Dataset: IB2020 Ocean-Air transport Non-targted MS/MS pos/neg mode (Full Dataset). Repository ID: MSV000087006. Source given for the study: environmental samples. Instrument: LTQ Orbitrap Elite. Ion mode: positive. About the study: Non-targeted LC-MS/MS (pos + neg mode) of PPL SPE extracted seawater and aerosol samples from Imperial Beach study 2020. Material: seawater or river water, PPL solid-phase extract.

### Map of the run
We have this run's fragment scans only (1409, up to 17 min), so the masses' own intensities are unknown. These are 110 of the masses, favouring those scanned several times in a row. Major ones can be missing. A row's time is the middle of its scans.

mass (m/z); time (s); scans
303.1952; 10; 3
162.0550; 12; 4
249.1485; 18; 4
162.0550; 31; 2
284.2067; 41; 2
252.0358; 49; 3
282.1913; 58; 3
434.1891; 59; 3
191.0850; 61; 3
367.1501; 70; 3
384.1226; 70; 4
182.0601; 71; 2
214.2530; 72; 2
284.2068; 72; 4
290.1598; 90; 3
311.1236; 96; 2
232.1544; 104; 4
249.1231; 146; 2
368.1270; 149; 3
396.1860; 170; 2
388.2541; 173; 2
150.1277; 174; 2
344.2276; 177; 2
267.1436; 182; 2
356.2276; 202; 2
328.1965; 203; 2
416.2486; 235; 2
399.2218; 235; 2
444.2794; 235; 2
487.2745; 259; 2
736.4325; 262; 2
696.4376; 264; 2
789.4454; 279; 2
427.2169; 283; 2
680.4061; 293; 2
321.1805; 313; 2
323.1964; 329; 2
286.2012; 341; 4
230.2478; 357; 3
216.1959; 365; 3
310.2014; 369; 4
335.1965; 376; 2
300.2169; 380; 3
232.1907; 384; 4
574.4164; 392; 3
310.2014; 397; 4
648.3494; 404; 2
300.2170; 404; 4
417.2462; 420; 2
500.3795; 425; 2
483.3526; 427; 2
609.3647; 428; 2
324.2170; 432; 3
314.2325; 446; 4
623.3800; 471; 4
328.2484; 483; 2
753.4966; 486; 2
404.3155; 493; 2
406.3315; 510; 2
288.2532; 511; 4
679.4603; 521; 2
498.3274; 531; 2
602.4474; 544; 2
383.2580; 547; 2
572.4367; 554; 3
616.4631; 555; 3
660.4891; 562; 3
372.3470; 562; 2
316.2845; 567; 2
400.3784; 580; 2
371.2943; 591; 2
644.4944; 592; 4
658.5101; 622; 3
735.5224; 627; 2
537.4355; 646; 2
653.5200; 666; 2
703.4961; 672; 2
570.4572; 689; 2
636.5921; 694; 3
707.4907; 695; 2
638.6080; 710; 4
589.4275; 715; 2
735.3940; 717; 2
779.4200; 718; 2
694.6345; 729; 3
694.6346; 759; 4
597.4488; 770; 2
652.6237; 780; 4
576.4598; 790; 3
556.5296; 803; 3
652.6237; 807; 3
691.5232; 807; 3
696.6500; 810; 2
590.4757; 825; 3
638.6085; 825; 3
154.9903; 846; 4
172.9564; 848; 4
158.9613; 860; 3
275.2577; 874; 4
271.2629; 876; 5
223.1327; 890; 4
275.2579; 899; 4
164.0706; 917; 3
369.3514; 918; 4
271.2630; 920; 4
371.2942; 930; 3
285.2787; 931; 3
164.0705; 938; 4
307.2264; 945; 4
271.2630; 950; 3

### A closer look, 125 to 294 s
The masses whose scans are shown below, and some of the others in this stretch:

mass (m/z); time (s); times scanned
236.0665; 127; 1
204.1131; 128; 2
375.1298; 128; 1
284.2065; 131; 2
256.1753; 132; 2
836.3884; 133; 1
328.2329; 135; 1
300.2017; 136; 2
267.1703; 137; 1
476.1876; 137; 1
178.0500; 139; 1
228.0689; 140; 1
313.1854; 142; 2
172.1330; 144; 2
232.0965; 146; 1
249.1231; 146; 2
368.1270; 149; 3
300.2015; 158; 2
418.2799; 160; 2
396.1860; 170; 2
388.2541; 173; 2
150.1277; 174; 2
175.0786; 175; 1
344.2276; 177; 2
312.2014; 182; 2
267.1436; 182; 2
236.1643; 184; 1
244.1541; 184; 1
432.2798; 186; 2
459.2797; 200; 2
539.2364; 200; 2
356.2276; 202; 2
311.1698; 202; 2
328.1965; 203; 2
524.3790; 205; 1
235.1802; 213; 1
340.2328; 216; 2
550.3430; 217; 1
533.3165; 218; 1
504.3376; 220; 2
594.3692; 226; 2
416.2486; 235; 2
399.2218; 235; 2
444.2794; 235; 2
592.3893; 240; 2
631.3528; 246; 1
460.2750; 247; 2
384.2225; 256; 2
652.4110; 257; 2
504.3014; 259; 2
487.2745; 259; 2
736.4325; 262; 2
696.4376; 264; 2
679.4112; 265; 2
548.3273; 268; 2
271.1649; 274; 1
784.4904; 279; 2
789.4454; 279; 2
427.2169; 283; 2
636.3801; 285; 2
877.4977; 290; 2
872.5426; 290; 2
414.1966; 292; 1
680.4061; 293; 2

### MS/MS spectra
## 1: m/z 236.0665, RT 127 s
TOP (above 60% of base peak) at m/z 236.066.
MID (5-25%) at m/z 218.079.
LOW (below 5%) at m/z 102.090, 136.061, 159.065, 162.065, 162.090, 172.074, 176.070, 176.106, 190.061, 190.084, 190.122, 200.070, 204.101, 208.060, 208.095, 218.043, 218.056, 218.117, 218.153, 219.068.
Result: Tentative composition C10H10N3O4+. The call may need more than this one scan.

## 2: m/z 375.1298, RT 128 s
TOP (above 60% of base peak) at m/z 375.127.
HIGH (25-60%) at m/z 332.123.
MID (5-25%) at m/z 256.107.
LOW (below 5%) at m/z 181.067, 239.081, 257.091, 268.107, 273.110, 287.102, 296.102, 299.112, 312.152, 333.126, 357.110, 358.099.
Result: C17H19N4O6+; most likely C17H18N4O6 as [M+H]+. No structure assigned. Class: Indoles and derivatives.
Peak formulas, by exact mass:
239.081 = C14H11N2O2+
256.107 = C14H14N3O2+
299.112 = C15H15N4O3+
332.123 = C16H18N3O5+
375.127 = precursor

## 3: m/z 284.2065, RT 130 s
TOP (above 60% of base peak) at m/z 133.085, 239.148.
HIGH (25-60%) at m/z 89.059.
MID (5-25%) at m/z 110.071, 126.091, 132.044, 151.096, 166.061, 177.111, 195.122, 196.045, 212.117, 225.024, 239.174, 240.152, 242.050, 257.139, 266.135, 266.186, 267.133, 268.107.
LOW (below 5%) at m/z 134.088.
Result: Tentative composition C12H30NO6+.
Peak formulas, by exact mass:
89.059 = C4H9O2+
133.085 = C6H13O3+
151.096 = C6H15O4+
195.122 = C8H19O5+
239.148 = C10H23O6+

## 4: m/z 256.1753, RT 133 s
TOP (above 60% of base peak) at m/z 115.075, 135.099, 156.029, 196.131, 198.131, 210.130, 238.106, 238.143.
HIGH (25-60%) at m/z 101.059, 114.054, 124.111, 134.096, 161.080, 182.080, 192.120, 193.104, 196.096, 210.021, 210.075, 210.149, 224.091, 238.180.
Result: Tentative composition C10H26NO6+. Another ion of the same compound would help confirm this.

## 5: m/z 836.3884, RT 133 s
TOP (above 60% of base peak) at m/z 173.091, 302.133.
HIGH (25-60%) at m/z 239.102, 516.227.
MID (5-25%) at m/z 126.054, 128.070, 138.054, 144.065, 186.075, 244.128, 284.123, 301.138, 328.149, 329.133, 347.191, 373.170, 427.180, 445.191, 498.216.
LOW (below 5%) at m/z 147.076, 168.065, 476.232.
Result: C34H58N7O17+; most likely C34H57N7O17 as [M+H]+. No structure assigned.
Peak formulas, by exact mass:
126.054 = C6H8NO2+
128.070 = C6H10NO2+
138.054 = C7H8NO2+
144.065 = C6H10NO3+
147.076 = C5H11N2O3+
168.065 = C8H10NO3+
173.091 = C7H13N2O3+
186.075 = C8H12NO4+
239.102 = C11H15N2O4+
244.128 = C10H18N3O4+
302.133 = C12H20N3O6+
347.191 = C14H27N4O6+
373.170 = C15H25N4O7+

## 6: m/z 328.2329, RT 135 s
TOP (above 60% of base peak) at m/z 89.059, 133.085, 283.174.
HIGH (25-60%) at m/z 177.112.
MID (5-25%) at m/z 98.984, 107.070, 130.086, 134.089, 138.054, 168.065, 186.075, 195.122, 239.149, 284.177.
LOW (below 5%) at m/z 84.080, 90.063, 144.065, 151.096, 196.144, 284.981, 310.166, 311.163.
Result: [M+NH4]+ of C14H30O7; best candidate, uncertain: CCOCCOCCOCCOCCOCCOCCO.
Peak formulas, by exact mass:
89.059 = C4H9O2+
107.070 = C4H11O3+
133.085 = C6H13O3+
177.112 = C8H17O4+
195.122 = C8H19O5+
239.149 = C10H23O6+
283.174 = C12H27O7+
Ranked candidates for C14H30O7 [M+NH4]+:
CCOCCOCCOCCOCCOCCOCCO 60%
not listed 40%

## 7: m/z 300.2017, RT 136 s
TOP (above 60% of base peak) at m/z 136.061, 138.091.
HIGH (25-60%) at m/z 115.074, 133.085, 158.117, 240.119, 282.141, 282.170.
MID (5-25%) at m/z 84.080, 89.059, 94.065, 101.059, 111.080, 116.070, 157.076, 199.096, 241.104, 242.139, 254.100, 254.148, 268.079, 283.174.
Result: Tentative composition C12H30NO7+.

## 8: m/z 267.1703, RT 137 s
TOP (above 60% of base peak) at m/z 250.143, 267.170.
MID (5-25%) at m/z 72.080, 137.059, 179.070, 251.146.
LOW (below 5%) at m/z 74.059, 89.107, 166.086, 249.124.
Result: Likely COc1cc(CCC(=O)NCCCCN)ccc1O (C14H22N2O3, [M+H]+).
Peak formulas, by exact mass:
72.080 = C4H10N+ from *CCCCN
137.059 = C8H9O2+ from *Cc1ccc(O)c(OC)c1
179.070 = C10H11O3+ from *C(=O)CCc1ccc(O)c(OC)c1
250.143 = C14H20NO3+
267.170 = precursor
Ranked candidates for C14H22N2O3 [M+H]+:
COc1cc(CCC(=O)NCCCCN)ccc1O 74%
not listed 26%

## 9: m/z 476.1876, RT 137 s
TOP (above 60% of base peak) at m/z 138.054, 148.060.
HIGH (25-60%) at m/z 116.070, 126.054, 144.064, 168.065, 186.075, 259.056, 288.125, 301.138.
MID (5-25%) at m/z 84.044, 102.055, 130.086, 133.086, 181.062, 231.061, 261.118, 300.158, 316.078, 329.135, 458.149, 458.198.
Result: Likely (anNAM)-Ae, CC(=O)NC1C2OCC(O2)C(O)C1OC(C)C(=O)NC(C)C(=O)NC(CCC(=O)O)C(=O)O or a close isomer (C19H29N3O11, [M+H]+).
Peak formulas, by exact mass:
84.044 = C4H6NO+
102.055 = C4H8NO2+
116.070 = C5H10NO2+
126.054 = C6H8NO2+
130.086 = C6H12NO2+
133.086 = C6H13O3+
138.054 = C7H8NO2+
144.064 = C6H10NO3+
148.060 = C5H10NO4+
168.065 = C8H10NO3+
181.062 = C11H7N3+•
186.075 = C8H12NO4+
300.158 = C18H22NO3+
301.138 = C13H21N2O6+
316.078 = C13H16O9+•
329.135 = C17H19N3O4+•
Ranked candidates:
(anNAM)-Ae, CC(=O)NC1C2OCC(O2)C(O)C1OC(C)C(=O)NC(C)C(=O)NC(CCC(=O)O)C(=O)O as [M+H]+ 10%
CC(=O)NC1C(O)OC(CO)C(O)C1OC(C)C(=O)NC(C)C(=O)NC(CCC(=O)O)C(=O)O as [M+H-H2O]+ 4%
not listed 86%

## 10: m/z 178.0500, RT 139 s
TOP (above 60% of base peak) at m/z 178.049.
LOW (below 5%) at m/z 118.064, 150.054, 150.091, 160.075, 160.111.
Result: Tentative composition C9H8NO3+. May be an in-source fragment.

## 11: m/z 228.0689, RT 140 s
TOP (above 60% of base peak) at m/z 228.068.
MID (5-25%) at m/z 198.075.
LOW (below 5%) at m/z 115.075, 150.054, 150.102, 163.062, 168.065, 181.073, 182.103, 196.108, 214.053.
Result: Small ions: 168.065 C8H10NO3+, 115.075 C6H11O2+.

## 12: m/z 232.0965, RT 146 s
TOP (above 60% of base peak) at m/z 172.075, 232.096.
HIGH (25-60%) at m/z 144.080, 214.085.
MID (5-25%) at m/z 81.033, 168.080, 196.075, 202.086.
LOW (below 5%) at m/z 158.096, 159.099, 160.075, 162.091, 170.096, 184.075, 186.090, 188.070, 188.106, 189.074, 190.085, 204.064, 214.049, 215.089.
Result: Ion formula C13H14NO3+; adduct and structure open.
Peak formulas, by exact mass:
81.033 = C5H5O+
144.080 = C10H10N+
160.075 = C10H10NO+
168.080 = C12H10N+
170.096 = C12H12N+
172.075 = C11H10NO+
186.090 = C12H12NO+
188.070 = C11H10NO2+
190.085 = C11H12NO2+
196.075 = C13H10NO+
202.086 = C12H12NO2+
214.085 = C13H12NO2+
232.096 = precursor

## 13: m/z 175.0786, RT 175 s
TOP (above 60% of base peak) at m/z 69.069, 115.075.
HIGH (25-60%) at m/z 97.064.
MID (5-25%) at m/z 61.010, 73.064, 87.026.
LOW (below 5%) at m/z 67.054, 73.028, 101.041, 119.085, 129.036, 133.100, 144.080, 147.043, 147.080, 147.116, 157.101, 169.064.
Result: Ion formula C8H15O2S+; adduct and structure open.
Peak formulas, by exact mass:
61.010 = C2H5S+
69.069 = C5H9+
73.064 = C4H9O+
87.026 = C4H7S+
97.064 = C6H9O+
115.075 = C6H11O2+

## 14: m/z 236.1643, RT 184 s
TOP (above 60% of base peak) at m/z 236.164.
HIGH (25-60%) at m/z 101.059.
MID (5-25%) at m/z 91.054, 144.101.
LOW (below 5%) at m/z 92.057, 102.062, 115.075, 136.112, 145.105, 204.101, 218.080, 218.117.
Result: Ion formula C14H22NO2+; adduct and structure open.
Peak formulas, by exact mass:
91.054 = C7H7+
101.059 = C5H9O2+
144.101 = C7H14NO2+
236.164 = precursor
Ranked candidates:
benzyl-(4-methoxy-4-oxobutyl)-dimethylazanium, COC(=O)CCC[N+](C)(C)Cc1ccccc1 as [M]+ 24%
5-(1-phenylpropan-2-ylamino)pentanoic acid, CC(Cc1ccccc1)NCCCCC(=O)O as [M+H]+ 5%
not listed 71%

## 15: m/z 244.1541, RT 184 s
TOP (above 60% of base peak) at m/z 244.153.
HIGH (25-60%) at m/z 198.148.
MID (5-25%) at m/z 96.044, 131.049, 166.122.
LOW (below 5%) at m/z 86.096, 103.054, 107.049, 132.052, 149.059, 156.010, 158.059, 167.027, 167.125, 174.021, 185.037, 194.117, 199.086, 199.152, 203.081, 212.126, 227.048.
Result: Ion formula C12H22NO4+; adduct and structure open.
Peak formulas, by exact mass:
86.096 = C5H12N+
96.044 = C5H6NO+
103.054 = C8H7+
107.049 = C7H7O+
131.049 = C9H7O+
149.059 = C9H9O2+
166.122 = C10H16NO+
194.117 = C11H16NO2+
198.148 = C11H20NO2+
244.153 = precursor

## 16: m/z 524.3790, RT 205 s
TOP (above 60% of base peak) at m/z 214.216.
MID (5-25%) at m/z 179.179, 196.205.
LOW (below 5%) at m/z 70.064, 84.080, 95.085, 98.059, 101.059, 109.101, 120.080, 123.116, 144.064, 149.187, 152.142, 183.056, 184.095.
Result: Candidate ion formulas, none certain: C26H54NO9+, score 0.89. If right, neutral C26H50O9, [M+NH4]+. Assuming C26H54NO9+: assigned product ions: 214.216 C13H28NO+, 196.205 C13H26N+, 179.179 C13H23+, 123.116 C9H15+.

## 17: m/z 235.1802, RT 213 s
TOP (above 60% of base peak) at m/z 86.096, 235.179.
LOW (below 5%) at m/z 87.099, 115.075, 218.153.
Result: C14H23N2O+; most likely C14H22N2O as [M+H]+. No structure assigned.
Peak formulas, by exact mass:
86.096 = C5H12N+
235.179 = precursor

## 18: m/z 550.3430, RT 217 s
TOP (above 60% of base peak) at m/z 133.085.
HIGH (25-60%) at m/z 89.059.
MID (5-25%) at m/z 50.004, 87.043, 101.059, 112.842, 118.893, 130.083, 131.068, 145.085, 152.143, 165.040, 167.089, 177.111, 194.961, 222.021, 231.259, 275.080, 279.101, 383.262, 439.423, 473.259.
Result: [M+NH4]+ of C23H48O13; a weak lead is OCCOCCOCCOCC(COCCOCCO)(COCCOCCO)COCCOCCO or something close to it.
Peak formulas, by exact mass:
87.043 = C4H7O2+
89.059 = C4H9O2+
101.059 = C5H9O2+
133.085 = C6H13O3+
145.085 = C7H13O3+
152.143 = C10H18N+
177.111 = C8H17O4+
383.262 = C18H39O8+

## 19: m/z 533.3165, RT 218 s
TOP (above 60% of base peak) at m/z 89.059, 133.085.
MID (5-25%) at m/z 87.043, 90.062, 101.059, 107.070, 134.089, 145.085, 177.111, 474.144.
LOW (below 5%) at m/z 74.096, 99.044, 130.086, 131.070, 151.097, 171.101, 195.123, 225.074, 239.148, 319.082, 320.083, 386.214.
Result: Appears at about the same time as scan 18, and together they fit one molecule, C23H48O13, as [M+NH4]+ there and [M+H]+ here. The ion is then C23H49O13+.
Peak formulas, by exact mass:
87.043 = C4H7O2+
89.059 = C4H9O2+
101.059 = C5H9O2+
107.070 = C4H11O3+
133.085 = C6H13O3+
145.085 = C7H13O3+
177.111 = C8H17O4+

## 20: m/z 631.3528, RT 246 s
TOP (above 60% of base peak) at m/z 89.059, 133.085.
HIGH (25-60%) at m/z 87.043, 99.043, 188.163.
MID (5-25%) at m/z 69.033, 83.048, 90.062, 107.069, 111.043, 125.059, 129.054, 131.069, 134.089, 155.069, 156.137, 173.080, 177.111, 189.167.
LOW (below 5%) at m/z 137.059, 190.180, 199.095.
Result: Tentative composition C28H55O15+.
Peak formulas, by exact mass:
69.033 = C4H5O+
83.048 = C5H7O+
87.043 = C4H7O2+
89.059 = C4H9O2+
99.043 = C5H7O2+
107.069 = C4H11O3+
111.043 = C6H7O2+
125.059 = C7H9O2+
129.054 = C6H9O3+
131.069 = C6H11O3+
133.085 = C6H13O3+
137.059 = C8H9O2+
155.069 = C8H11O3+
173.080 = C8H13O4+
177.111 = C8H17O4+
199.095 = C10H15O4+

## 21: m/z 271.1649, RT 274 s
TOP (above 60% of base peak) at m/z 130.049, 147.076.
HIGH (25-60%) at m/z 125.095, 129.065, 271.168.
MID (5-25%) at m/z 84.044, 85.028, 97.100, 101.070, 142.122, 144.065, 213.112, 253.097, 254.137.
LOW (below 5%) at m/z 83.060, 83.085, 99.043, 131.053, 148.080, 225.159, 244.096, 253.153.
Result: Ion formula C13H23N2O4+; adduct and structure open.
Peak formulas, by exact mass:
83.060 = C4H7N2+
83.085 = C6H11+
84.044 = C4H6NO+
85.028 = C4H5O2+
97.100 = C7H13+
99.043 = C5H7O2+
101.070 = C4H9N2O+
125.095 = C8H13O+
129.065 = C5H9N2O2+
130.049 = C5H8NO3+
142.122 = C8H16NO+
144.065 = C6H10NO3+
147.076 = C5H11N2O3+
213.112 = C11H17O4+
225.159 = C12H21N2O2+
253.153 = C13H21N2O3+
254.137 = C13H20NO4+

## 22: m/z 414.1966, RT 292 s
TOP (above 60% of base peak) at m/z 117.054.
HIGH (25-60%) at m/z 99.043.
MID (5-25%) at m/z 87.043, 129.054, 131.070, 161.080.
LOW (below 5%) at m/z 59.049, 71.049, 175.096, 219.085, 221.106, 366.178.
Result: C16H32NO11+; most likely C16H28O11 as [M+NH4]+. No structure assigned.
Peak formulas, by exact mass:
87.043 = C4H7O2+
99.043 = C5H7O2+
117.054 = C5H9O3+
129.054 = C6H9O3+
131.070 = C6H11O3+
161.080 = C7H13O4+

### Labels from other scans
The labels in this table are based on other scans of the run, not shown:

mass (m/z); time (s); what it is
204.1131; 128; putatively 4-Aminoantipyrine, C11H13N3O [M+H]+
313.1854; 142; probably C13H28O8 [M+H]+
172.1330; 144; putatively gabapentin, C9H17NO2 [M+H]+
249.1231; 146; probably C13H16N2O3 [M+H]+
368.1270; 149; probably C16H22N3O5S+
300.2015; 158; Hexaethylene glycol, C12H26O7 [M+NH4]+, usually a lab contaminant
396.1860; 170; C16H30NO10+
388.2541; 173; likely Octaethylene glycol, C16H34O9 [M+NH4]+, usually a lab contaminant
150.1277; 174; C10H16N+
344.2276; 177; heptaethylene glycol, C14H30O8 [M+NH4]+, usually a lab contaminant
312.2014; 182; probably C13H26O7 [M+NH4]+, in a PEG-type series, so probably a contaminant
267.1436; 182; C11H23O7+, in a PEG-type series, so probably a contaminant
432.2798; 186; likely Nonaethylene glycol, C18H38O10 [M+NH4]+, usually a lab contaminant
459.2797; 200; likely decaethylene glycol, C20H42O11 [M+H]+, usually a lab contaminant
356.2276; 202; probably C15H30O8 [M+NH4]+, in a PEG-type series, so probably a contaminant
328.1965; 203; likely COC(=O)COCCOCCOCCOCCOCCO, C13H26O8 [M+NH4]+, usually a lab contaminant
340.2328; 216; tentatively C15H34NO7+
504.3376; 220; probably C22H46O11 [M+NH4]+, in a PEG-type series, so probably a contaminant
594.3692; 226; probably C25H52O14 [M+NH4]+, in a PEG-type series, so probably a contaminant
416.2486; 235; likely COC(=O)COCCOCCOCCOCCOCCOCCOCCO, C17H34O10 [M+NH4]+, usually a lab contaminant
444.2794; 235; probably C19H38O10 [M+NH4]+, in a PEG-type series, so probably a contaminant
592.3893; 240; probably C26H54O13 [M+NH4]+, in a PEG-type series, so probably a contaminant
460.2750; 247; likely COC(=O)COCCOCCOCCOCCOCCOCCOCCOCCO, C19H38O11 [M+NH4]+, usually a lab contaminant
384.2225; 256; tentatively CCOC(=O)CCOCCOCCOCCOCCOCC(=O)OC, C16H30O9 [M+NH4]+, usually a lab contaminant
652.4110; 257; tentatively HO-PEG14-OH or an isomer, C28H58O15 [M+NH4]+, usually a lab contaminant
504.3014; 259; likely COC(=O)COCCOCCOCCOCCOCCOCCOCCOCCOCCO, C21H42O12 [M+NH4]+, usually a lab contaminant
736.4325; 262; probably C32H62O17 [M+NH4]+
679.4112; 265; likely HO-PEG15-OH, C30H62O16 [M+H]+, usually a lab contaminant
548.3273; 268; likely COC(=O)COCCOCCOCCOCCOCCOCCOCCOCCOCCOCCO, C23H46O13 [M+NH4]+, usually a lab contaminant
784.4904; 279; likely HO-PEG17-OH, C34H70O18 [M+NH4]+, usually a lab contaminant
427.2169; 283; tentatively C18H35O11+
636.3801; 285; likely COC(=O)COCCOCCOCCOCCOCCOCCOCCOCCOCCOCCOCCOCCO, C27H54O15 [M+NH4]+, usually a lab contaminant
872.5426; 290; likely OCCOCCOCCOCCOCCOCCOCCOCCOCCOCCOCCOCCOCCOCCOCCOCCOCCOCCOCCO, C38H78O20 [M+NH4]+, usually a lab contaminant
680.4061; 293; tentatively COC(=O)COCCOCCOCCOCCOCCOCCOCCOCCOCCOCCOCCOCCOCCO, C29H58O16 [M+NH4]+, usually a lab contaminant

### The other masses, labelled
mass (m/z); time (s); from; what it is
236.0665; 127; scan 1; tentatively C10H10N3O4+
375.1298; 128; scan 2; probably C17H18N4O6 [M+H]+
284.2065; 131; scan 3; tentatively C12H30NO6+
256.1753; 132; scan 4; tentatively C10H26NO6+, in a PEG-type series, so probably a contaminant
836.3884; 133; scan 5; probably C34H57N7O17 [M+H]+
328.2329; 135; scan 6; tentatively CCOCCOCCOCCOCCOCCOCCO, C14H30O7 [M+NH4]+, usually a lab contaminant
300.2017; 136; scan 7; tentatively C12H30NO7+, in a PEG-type series, so probably a contaminant
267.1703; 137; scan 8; likely COc1cc(CCC(=O)NCCCCN)ccc1O, C14H22N2O3 [M+H]+
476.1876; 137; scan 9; likely (anNAM)-Ae or an isomer, C19H29N3O11 [M+H]+
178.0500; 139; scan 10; tentatively C9H8NO3+
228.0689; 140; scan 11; unknown
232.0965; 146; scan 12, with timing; probably [M+H-NH3]+ of the molecule that gives 249.1231 (C13H16N2O3)
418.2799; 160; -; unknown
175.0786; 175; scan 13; C8H15O2S+
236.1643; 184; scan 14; C14H22NO2+
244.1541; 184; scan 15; C12H22NO4+
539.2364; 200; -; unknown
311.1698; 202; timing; probably [M+H]+ of the molecule that gives 328.1965 (likely COC(=O)COCCOCCOCCOCCOCCO), usually a lab contaminant
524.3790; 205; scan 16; unknown
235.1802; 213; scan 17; probably C14H22N2O [M+H]+
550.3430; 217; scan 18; tentatively OCCOCCOCCOCC(COCCOCCO)(COCCOCCO)COCCOCCO or an isomer, C23H48O13 [M+NH4]+, usually a lab contaminant
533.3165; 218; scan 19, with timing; probably [M+H]+ of the molecule that gives 550.3430 (tentatively OCCOCCOCCOCC(COCCOCCO)(COCCOCCO)COCCOCCO or an isomer), usually a lab contaminant
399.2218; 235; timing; probably [M+H]+ of the molecule that gives 416.2486 (likely COC(=O)COCCOCCOCCOCCOCCOCCOCCO), usually a lab contaminant
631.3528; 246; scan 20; tentatively C28H55O15+
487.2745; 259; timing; probably [M+H]+ of the molecule that gives 504.3014 (likely COC(=O)COCCOCCOCCOCCOCCOCCOCCOCCOCCO), usually a lab contaminant
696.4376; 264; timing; probably [M+NH4]+ of the molecule that gives 679.4112 (likely HO-PEG15-OH), usually a lab contaminant
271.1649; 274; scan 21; C13H23N2O4+
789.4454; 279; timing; probably [M+Na]+ of the molecule that gives 784.4904 (likely HO-PEG17-OH), usually a lab contaminant
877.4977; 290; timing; probably [M+Na]+ of the molecule that gives 872.5426 (C38H78O20), usually a lab contaminant
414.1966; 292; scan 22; probably C16H28O11 [M+NH4]+

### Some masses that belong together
- At 146 s, 2 masses probably come from one molecule, C13H16N2O3: 249.1231 [M+H]+ and 232.0965 [M+H-NH3]+.
- At 203 s, 2 masses probably come from one molecule, likely COC(=O)COCCOCCOCCOCCOCCO (C13H26O8), usually a lab contaminant: 328.1965 [M+NH4]+ and 311.1698 [M+H]+.
- At 217 s, 2 masses probably come from one molecule, tentatively OCCOCCOCCOCC(COCCOCCO)(COCCOCCO)COCCOCCO or an isomer (C23H48O13), usually a lab contaminant: 550.3430 [M+NH4]+ and 533.3165 [M+H]+.
- At 235 s, 2 masses probably come from one molecule, likely COC(=O)COCCOCCOCCOCCOCCOCCOCCO (C17H34O10), usually a lab contaminant: 416.2486 [M+NH4]+ and 399.2218 [M+H]+.
- At 259 s, 2 masses probably come from one molecule, likely COC(=O)COCCOCCOCCOCCOCCOCCOCCOCCOCCO (C21H42O12), usually a lab contaminant: 504.3014 [M+NH4]+ and 487.2745 [M+H]+.
- At 265 s, 2 masses probably come from one molecule, likely HO-PEG15-OH (C30H62O16), usually a lab contaminant: 679.4112 [M+H]+ and 696.4376 [M+NH4]+.
- At 279 s, 2 masses probably come from one molecule, likely HO-PEG17-OH (C34H70O18), usually a lab contaminant: 784.4904 [M+NH4]+ and 789.4454 [M+Na]+.
- At 290 s, 2 masses probably come from one molecule, likely OCCOCCOCCOCCOCCOCCOCCOCCOCCOCCOCCOCCOCCOCCOCCOCCOCCOCCOCCO (C38H78O20), usually a lab contaminant: 872.5426 [M+NH4]+ and 877.4977 [M+Na]+.